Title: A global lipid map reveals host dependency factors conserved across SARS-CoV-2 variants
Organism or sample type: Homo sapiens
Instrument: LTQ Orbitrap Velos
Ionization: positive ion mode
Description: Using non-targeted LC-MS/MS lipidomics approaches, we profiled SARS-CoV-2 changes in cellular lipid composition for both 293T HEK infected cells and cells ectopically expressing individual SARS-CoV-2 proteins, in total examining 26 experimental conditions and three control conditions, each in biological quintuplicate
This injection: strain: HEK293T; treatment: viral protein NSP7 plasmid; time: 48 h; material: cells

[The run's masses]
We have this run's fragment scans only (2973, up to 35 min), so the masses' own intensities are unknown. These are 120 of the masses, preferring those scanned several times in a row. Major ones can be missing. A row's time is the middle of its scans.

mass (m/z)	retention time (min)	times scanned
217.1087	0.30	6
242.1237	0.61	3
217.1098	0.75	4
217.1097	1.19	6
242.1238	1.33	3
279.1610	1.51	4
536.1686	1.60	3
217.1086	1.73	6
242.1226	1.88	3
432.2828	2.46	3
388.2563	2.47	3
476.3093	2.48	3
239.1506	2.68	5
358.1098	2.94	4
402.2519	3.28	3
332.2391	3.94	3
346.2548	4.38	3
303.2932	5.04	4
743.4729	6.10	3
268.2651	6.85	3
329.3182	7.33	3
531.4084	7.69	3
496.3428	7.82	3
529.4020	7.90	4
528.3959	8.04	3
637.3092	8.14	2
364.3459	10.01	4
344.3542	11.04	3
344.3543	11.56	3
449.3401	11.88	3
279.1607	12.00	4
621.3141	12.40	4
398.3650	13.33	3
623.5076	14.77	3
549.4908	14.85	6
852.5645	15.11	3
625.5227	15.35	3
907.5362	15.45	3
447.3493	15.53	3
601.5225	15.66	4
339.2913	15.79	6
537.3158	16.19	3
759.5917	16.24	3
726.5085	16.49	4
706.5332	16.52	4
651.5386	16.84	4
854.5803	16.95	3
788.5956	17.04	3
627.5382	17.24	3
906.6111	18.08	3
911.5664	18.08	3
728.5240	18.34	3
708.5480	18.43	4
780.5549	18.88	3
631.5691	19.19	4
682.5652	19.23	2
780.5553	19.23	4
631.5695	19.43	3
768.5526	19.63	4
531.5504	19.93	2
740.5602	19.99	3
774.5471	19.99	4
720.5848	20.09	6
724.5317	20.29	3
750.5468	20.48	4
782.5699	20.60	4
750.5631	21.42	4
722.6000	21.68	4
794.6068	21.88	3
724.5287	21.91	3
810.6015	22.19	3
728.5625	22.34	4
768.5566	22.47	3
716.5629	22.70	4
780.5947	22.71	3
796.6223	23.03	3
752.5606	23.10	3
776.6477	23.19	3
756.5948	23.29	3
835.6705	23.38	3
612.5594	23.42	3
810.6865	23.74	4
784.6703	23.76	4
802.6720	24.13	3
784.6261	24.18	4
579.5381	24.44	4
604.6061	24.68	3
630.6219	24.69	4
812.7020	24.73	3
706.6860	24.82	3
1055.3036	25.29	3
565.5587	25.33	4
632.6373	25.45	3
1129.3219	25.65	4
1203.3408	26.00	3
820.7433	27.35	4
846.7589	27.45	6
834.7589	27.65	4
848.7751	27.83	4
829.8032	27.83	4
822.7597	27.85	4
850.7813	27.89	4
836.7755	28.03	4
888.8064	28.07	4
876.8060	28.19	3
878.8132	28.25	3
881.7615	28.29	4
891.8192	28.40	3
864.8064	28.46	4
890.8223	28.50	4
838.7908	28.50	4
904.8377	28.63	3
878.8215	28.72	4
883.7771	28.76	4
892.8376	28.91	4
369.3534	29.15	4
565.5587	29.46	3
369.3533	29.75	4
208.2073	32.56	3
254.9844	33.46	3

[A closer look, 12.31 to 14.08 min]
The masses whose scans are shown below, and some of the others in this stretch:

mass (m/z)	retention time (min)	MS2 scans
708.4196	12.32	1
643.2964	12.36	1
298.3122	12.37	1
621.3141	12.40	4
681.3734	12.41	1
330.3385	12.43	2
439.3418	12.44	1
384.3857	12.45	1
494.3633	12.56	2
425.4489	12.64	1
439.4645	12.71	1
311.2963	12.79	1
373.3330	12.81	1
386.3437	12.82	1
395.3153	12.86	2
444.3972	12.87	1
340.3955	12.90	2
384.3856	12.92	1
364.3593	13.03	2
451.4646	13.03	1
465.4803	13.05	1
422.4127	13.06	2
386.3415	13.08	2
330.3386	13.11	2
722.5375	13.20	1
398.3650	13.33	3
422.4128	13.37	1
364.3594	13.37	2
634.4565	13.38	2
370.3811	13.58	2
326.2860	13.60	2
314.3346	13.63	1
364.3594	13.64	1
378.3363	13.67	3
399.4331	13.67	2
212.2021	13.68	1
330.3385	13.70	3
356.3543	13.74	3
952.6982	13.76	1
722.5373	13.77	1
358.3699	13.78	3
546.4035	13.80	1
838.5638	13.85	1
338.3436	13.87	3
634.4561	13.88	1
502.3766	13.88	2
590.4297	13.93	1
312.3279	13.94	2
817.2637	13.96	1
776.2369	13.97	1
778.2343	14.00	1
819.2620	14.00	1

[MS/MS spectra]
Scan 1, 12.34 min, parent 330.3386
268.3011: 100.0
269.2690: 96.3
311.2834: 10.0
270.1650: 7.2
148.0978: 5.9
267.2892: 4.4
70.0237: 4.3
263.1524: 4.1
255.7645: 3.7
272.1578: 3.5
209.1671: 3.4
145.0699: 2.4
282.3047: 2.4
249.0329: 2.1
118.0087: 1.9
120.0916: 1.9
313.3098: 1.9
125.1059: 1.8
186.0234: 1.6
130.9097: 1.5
Composition C20H44NO2+; not identified further.
Fragment ions: 268.3011 C18H38N+ (C2H6O2 lost)

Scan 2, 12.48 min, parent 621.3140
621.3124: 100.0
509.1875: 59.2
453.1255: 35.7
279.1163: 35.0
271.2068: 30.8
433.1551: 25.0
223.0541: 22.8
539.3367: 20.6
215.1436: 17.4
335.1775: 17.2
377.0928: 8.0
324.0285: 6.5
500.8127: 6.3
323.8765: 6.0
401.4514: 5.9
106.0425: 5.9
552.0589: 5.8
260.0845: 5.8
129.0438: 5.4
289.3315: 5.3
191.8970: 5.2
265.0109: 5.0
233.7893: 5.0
Ion C33H51O7P2+, likely [M+H]+ of C33H50O7P2; structure open. Likely class: Benzene and substituted derivatives.
Fragment ions: 215.1436 C15H19O+; 223.0541 C11H12O3P+; 271.2068 C19H27O+; 279.1163 C15H20O3P+; 335.1775 C12H33O6P2+; 377.0928 C15H23O7P2+; 433.1551 C19H31O7P2+; 453.1255 C21H27O7P2+; 509.1875 C25H35O7P2+; 621.3124 precursor

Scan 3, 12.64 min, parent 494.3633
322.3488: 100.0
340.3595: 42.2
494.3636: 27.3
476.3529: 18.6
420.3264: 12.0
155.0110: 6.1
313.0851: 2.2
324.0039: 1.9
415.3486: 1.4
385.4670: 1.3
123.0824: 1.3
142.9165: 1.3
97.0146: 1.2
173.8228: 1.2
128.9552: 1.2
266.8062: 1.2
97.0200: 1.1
Lipid LPE O-20:1 (C25H52NO6P, [M+H]+); chains and positions are not fixed.
Fragment ions: 155.0110 C3H8O5P+; 322.3488 C22H44N+; 340.3595 C22H46NO+; 420.3264 C22H47NO4P+ (C3H6O2 lost); 476.3529 C25H51NO5P+ (H2O lost); 494.3636 precursor

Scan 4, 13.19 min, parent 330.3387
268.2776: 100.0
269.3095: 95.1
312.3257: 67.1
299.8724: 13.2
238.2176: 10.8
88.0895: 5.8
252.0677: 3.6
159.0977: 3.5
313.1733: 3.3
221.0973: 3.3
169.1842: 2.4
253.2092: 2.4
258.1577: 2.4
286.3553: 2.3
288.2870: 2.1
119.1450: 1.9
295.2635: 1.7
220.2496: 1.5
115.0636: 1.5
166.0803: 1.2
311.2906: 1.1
Composition C20H44NO2+; not identified further.

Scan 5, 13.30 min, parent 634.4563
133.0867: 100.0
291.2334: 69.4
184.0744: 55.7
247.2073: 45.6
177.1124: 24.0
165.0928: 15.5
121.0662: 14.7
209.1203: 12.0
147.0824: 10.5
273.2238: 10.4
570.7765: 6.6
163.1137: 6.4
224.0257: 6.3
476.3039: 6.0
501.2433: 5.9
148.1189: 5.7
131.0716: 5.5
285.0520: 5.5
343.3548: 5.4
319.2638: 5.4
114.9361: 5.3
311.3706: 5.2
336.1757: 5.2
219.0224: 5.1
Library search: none. No confident formula. Fragments with one fitting formula: 133.0867 C6H13O3+, 131.0716 C6H11O3+. Possible markers: 133.0867 (polyethylene glycol unit).

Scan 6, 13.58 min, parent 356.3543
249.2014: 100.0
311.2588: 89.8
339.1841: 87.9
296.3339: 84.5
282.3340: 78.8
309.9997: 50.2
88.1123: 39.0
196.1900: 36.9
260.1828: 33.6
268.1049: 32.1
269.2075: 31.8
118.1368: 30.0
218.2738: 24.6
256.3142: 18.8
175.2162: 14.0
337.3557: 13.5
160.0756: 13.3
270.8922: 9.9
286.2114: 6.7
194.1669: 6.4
Tentative composition C22H46NO2+. Some main peaks are unassigned, so the spectrum may be mixed.

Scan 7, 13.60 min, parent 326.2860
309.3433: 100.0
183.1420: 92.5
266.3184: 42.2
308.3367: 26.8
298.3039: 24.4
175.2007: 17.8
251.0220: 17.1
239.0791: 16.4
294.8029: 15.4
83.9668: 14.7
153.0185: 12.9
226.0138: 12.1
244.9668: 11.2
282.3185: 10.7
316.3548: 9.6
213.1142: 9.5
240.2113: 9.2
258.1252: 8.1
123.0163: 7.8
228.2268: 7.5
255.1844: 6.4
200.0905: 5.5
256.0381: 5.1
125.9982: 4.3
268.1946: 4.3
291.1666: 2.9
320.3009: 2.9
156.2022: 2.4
Tentative composition C23H36N+. A better scan would help confirm this. Some main peaks are unassigned, so the spectrum may be mixed.

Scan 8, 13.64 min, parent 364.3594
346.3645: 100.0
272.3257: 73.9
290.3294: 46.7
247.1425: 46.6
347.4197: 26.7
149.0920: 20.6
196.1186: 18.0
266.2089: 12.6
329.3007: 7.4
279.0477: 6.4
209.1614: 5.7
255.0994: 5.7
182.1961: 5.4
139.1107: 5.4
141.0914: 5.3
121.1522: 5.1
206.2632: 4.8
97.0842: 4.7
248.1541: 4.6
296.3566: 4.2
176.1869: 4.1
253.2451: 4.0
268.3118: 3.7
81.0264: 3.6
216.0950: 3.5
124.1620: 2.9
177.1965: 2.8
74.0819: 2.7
Composition C24H46NO+; not identified further. A better scan would help confirm this. Some main peaks are unassigned, so the spectrum may be mixed.

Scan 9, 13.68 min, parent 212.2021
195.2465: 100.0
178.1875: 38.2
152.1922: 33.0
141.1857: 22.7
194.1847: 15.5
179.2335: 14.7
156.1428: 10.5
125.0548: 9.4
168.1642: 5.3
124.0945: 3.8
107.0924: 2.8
Tentative composition C13H26NO+. Some main peaks are unassigned, so the spectrum may be mixed.

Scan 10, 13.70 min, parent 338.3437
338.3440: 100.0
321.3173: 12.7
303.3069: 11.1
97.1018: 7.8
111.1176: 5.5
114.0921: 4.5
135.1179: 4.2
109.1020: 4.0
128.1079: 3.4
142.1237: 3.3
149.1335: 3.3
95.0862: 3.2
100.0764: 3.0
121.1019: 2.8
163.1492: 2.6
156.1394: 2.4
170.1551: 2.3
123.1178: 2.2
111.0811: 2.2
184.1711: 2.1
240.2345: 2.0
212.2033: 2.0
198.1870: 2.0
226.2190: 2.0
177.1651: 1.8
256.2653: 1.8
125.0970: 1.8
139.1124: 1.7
FA 22:1 amide, C22H43NO, [M+H]+ (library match). Double-bond position and branching are not determined.
Fragment ions: 97.1018 C7H13+; 109.1020 C8H13+; 111.1176 C8H15+; 114.0921 C6H12NO+; 121.1019 C9H13+; 123.1178 C9H15+; 128.1079 C7H14NO+; 135.1179 C10H15+; 139.1124 C9H15O+; 142.1237 C8H16NO+; 149.1335 C11H17+; 156.1394 C9H18NO+; 163.1492 C12H19+; 170.1551 C10H20NO+; 177.1651 C13H21+; 184.1711 C11H22NO+; 198.1870 C12H24NO+; 240.2345 C15H30NO+ (C7H14 lost); 303.3069 C22H39+ (H2O + NH3 lost); 321.3173 C22H41O+ (NH3 lost); 338.3440 precursor

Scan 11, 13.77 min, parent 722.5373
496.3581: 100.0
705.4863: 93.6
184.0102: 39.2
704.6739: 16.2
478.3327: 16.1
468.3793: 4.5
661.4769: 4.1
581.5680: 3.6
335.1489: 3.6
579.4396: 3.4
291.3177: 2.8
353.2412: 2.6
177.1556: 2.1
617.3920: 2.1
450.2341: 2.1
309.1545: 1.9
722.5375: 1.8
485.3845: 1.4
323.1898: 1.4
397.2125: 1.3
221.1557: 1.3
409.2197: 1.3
Tentative composition C38H77NO9P+. A better scan would help confirm this.

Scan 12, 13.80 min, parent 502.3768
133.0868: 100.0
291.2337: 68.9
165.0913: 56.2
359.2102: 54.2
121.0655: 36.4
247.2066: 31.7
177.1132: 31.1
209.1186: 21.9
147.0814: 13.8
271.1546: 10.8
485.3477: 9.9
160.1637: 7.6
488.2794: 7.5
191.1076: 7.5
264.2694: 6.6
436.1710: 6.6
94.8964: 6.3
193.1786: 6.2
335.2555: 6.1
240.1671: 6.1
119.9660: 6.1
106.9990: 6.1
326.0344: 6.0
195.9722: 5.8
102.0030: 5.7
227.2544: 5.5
Tentatively CCCCCCCCCc1ccc(OCCOCCOCCOCCOCCOCCO)cc1 or a related isomer (C27H48O7, [M+NH4]+).
Ranked candidates for C27H48O7 [M+NH4]+: CCCCCCCCCc1ccc(OCCOCCOCCOCCOCCOCCO)cc1: 0.37; CCCCCCC(C)(C)c1ccc(OCCOCCOCCOCCOCCOCCO)cc1: 0.29; CCC(C)CCC(CC)c1ccc(OCCOCCOCCOCCOCCOCCO)cc1: 0.04; not listed: 0.30
Fragment ions: 106.9990 C2H3O5+; 121.0655 C8H9O+; 147.0814 C10H11O+; 165.0913 C10H13O2+; 191.1076 C12H15O2+; 209.1186 C12H17O3+; 247.2066 C17H27O+; 264.2694 C18H34N+

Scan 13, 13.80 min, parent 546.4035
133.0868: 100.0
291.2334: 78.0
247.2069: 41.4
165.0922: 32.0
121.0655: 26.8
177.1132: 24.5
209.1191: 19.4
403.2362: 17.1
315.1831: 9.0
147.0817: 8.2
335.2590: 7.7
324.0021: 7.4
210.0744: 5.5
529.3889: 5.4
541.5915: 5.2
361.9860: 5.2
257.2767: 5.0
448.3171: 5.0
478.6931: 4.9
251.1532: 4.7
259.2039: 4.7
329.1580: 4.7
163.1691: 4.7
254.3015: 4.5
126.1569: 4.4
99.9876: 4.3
Tentatively CCCCCCCCCc1ccc(OCCOCCOCCOCCOCCOCCOCCO)cc1 or a related isomer (C29H52O8, [M+NH4]+).
Ranked candidates for C29H52O8 [M+NH4]+: CCCCCCCCCc1ccc(OCCOCCOCCOCCOCCOCCOCCO)cc1: 0.21; CCCCCCC(C)(C)c1ccc(OCCOCCOCCOCCOCCOCCOCCO)cc1: 0.17; not listed: 0.62
Fragment ions: 121.0655 C8H9O+; 147.0817 C10H11O+; 165.0922 C10H13O2+; 209.1191 C12H17O3+; 247.2069 C17H27O+; 291.2334 C19H31O2+; 315.1831 C16H27O6+; 403.2362 C20H35O8+

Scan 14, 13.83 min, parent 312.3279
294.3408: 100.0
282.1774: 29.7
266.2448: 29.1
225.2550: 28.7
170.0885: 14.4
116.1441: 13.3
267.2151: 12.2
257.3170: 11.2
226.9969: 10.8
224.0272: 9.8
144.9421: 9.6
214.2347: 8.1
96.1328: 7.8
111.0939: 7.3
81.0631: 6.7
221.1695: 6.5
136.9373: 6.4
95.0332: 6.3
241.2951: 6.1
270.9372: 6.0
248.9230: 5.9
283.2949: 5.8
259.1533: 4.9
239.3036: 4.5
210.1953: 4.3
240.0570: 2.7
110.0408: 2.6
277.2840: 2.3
Tentative composition C20H42NO+. A better scan would help confirm this. Some main peaks are unassigned, so the spectrum may be mixed.

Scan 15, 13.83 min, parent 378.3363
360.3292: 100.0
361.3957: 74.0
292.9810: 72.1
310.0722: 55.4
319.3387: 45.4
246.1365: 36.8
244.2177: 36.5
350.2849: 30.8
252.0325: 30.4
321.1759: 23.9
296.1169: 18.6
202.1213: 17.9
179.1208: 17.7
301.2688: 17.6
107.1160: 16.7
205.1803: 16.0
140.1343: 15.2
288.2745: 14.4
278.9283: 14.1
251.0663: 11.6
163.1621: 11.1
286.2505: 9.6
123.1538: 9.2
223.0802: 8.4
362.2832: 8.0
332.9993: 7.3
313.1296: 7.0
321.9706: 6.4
Composition C22H45NNaO2+; not identified further. Another ion of the same compound would help confirm this. Some main peaks are unassigned, so the spectrum may be mixed.

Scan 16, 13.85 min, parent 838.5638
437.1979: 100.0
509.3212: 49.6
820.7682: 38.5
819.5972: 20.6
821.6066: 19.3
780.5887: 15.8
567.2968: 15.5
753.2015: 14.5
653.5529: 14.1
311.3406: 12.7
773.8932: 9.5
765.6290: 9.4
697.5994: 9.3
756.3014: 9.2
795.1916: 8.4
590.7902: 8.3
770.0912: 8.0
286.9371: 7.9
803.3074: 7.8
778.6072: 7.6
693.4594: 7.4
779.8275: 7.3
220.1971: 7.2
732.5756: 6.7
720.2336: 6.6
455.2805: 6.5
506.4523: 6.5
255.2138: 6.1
Tentative composition C46H81NO10P+.

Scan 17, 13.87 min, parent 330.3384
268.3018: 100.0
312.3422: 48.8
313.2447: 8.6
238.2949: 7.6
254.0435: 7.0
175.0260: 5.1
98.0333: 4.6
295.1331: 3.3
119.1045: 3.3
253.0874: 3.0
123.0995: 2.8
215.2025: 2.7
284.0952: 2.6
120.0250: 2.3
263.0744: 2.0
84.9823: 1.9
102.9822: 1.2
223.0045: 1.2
Composition C20H44NO2+; not identified further.
Fragment ions: 268.3018 C18H38N+ (C2H6O2 lost)

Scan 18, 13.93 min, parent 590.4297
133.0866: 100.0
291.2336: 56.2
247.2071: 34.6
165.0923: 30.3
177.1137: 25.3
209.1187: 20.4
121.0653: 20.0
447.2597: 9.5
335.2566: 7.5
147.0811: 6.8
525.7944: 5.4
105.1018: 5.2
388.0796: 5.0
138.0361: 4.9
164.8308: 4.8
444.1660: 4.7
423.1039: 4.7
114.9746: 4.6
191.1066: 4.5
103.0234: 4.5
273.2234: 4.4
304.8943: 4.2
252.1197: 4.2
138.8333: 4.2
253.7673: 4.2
Tentatively CCCCCCCCCc1ccc(OCCOCCOCCOCCOCCOCCOCCOCCO)cc1 or a related isomer (C31H56O9, [M+NH4]+).
Ranked candidates for C31H56O9 [M+NH4]+: CCCCCCCCCc1ccc(OCCOCCOCCOCCOCCOCCOCCOCCO)cc1: 0.33; CCC(C)CCC(CC)c1ccc(OCCOCCOCCOCCOCCOCCOCCOCCO)cc1: 0.04; CCCCCCC(C)(C)c1ccc(OCCOCCOCCOCCOCCOCCOCCOCCO)cc1: 0.04; CCCCC(CCCC)c1ccc(OCCOCCOCCOCCOCCOCCOCCOCCO)cc1: 0.03; not listed: 0.56
Fragment ions: 121.0653 C8H9O+; 147.0811 C10H11O+; 165.0923 C10H13O2+; 209.1187 C12H17O3+; 247.2071 C17H27O+; 273.2234 C19H29O+; 291.2336 C19H31O2+

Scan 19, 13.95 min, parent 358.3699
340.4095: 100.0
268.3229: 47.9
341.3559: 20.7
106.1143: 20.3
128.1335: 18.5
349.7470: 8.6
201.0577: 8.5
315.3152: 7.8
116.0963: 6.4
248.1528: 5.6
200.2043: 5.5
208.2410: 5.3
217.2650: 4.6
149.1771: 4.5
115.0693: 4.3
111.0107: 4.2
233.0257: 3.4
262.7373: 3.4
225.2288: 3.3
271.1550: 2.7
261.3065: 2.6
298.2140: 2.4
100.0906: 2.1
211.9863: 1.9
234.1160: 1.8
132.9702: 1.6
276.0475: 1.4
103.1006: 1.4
Tentative composition C22H48NO2+. Some main peaks are unassigned, so the spectrum may be mixed.

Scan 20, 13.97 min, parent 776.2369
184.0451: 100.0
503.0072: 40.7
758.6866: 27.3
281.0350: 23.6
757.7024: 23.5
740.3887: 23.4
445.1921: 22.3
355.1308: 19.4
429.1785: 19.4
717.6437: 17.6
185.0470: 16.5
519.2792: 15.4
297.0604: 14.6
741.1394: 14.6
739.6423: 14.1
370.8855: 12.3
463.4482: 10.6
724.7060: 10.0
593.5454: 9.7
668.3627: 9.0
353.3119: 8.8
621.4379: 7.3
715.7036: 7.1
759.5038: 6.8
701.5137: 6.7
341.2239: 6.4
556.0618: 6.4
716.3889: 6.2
Reads as siloxane background ion. A better scan would help confirm this.

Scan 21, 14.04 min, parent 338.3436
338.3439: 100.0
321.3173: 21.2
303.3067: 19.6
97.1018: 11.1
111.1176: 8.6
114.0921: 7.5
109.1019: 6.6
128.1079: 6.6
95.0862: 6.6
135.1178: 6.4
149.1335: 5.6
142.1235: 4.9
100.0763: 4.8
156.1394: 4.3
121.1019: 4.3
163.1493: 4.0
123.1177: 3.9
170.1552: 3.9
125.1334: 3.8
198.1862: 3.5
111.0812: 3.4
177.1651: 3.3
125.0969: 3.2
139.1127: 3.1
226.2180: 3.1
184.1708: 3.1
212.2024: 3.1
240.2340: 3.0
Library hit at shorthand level: FA 22:1 amide | C22H43NO | [M+H]+.
Fragment ions: 95.0862 C7H11+; 97.1018 C7H13+; 100.0763 C5H10NO+; 109.1019 C8H13+; 111.0812 C7H11O+; 111.1176 C8H15+; 114.0921 C6H12NO+; 121.1019 C9H13+; 123.1177 C9H15+; 125.0969 C8H13O+; 125.1334 C9H17+; 128.1079 C7H14NO+; 135.1178 C10H15+; 139.1127 C9H15O+; 142.1235 C8H16NO+; 149.1335 C11H17+; 156.1394 C9H18NO+; 163.1493 C12H19+; 170.1552 C10H20NO+; 177.1651 C13H21+; 184.1708 C11H22NO+; 198.1862 C12H24NO+; 212.2024 C13H26NO+; 226.2180 C14H28NO+; 240.2340 C15H30NO+ (C7H14 lost); 303.3067 C22H39+ (H2O + NH3 lost); 321.3173 C22H41O+ (NH3 lost); 338.3439 precursor

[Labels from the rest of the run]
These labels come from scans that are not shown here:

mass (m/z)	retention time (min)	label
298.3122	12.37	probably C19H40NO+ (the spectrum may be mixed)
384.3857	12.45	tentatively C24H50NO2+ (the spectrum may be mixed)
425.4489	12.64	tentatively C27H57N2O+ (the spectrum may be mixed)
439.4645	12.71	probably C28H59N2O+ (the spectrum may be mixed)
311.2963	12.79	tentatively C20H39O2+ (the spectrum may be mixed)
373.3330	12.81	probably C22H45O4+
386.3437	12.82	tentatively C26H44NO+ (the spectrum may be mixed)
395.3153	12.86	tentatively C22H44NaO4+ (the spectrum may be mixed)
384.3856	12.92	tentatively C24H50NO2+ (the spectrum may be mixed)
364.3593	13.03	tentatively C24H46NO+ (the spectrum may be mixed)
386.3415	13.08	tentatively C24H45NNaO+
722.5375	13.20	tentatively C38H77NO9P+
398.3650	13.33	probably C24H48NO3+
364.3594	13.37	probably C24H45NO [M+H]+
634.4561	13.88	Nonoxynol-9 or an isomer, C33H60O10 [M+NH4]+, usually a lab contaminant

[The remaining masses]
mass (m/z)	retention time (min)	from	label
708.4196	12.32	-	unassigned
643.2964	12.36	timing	probably [M+Na]+ of the molecule that gives 621.3141 (C33H50O7P2)
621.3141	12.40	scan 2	probably C33H50O7P2 [M+H]+
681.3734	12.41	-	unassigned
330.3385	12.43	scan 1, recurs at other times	C20H44NO2+ (perhaps background, or a peak's tail)
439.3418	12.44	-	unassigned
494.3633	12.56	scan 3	LPE O-20:1, C25H52NO6P [M+H]+
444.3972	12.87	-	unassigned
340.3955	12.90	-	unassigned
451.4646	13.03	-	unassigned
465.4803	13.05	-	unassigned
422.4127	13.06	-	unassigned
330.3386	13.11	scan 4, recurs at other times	C20H44NO2+ (perhaps background, or a peak's tail)
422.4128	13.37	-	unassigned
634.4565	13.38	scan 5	unassigned
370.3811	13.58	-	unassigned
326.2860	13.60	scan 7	tentatively C23H36N+ (the spectrum may be mixed)
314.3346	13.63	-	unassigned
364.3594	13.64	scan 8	probably C24H46NO+ (the spectrum may be mixed)
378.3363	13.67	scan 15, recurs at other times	probably C22H45NNaO2+ (the spectrum may be mixed) (perhaps background, or a peak's tail)
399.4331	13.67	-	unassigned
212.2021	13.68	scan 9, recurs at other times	tentatively C13H26NO+ (the spectrum may be mixed) (perhaps background, or a peak's tail)
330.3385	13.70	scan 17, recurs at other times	C20H44NO2+ (perhaps background, or a peak's tail)
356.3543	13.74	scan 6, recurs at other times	tentatively C22H46NO2+ (the spectrum may be mixed) (perhaps background, or a peak's tail)
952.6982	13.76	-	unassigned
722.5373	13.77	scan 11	tentatively C38H77NO9P+
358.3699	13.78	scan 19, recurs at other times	tentatively C22H48NO2+ (the spectrum may be mixed) (perhaps background, or a peak's tail)
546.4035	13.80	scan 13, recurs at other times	tentatively CCCCCCCCCc1ccc(OCCOCCOCCOCCOCCOCCOCCO)cc1 or an isomer, C29H52O8 [M+NH4]+, usually a lab contaminant (perhaps background, or a peak's tail)
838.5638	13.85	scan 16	tentatively C46H81NO10P+
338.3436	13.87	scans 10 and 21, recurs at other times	putatively FA 22:1 amide, C22H43NO [M+H]+, usually a lab contaminant (perhaps background, or a peak's tail)
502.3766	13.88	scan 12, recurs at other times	tentatively CCCCCCCCCc1ccc(OCCOCCOCCOCCOCCOCCO)cc1 or an isomer, C27H48O7 [M+NH4]+, usually a lab contaminant (perhaps background, or a peak's tail)
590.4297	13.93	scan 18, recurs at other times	tentatively CCCCCCCCCc1ccc(OCCOCCOCCOCCOCCOCCOCCOCCO)cc1 or an isomer, C31H56O9 [M+NH4]+, usually a lab contaminant (perhaps background, or a peak's tail)
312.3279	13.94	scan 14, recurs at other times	tentatively C20H42NO+ (the spectrum may be mixed) (perhaps background, or a peak's tail)
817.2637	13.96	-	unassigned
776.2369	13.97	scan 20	probably a siloxane background ion
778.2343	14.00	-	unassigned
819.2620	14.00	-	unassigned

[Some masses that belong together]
- At 12.40 min, 2 masses probably come from one molecule, C33H50O7P2: 621.3141 [M+H]+ and 643.2964 [M+Na]+.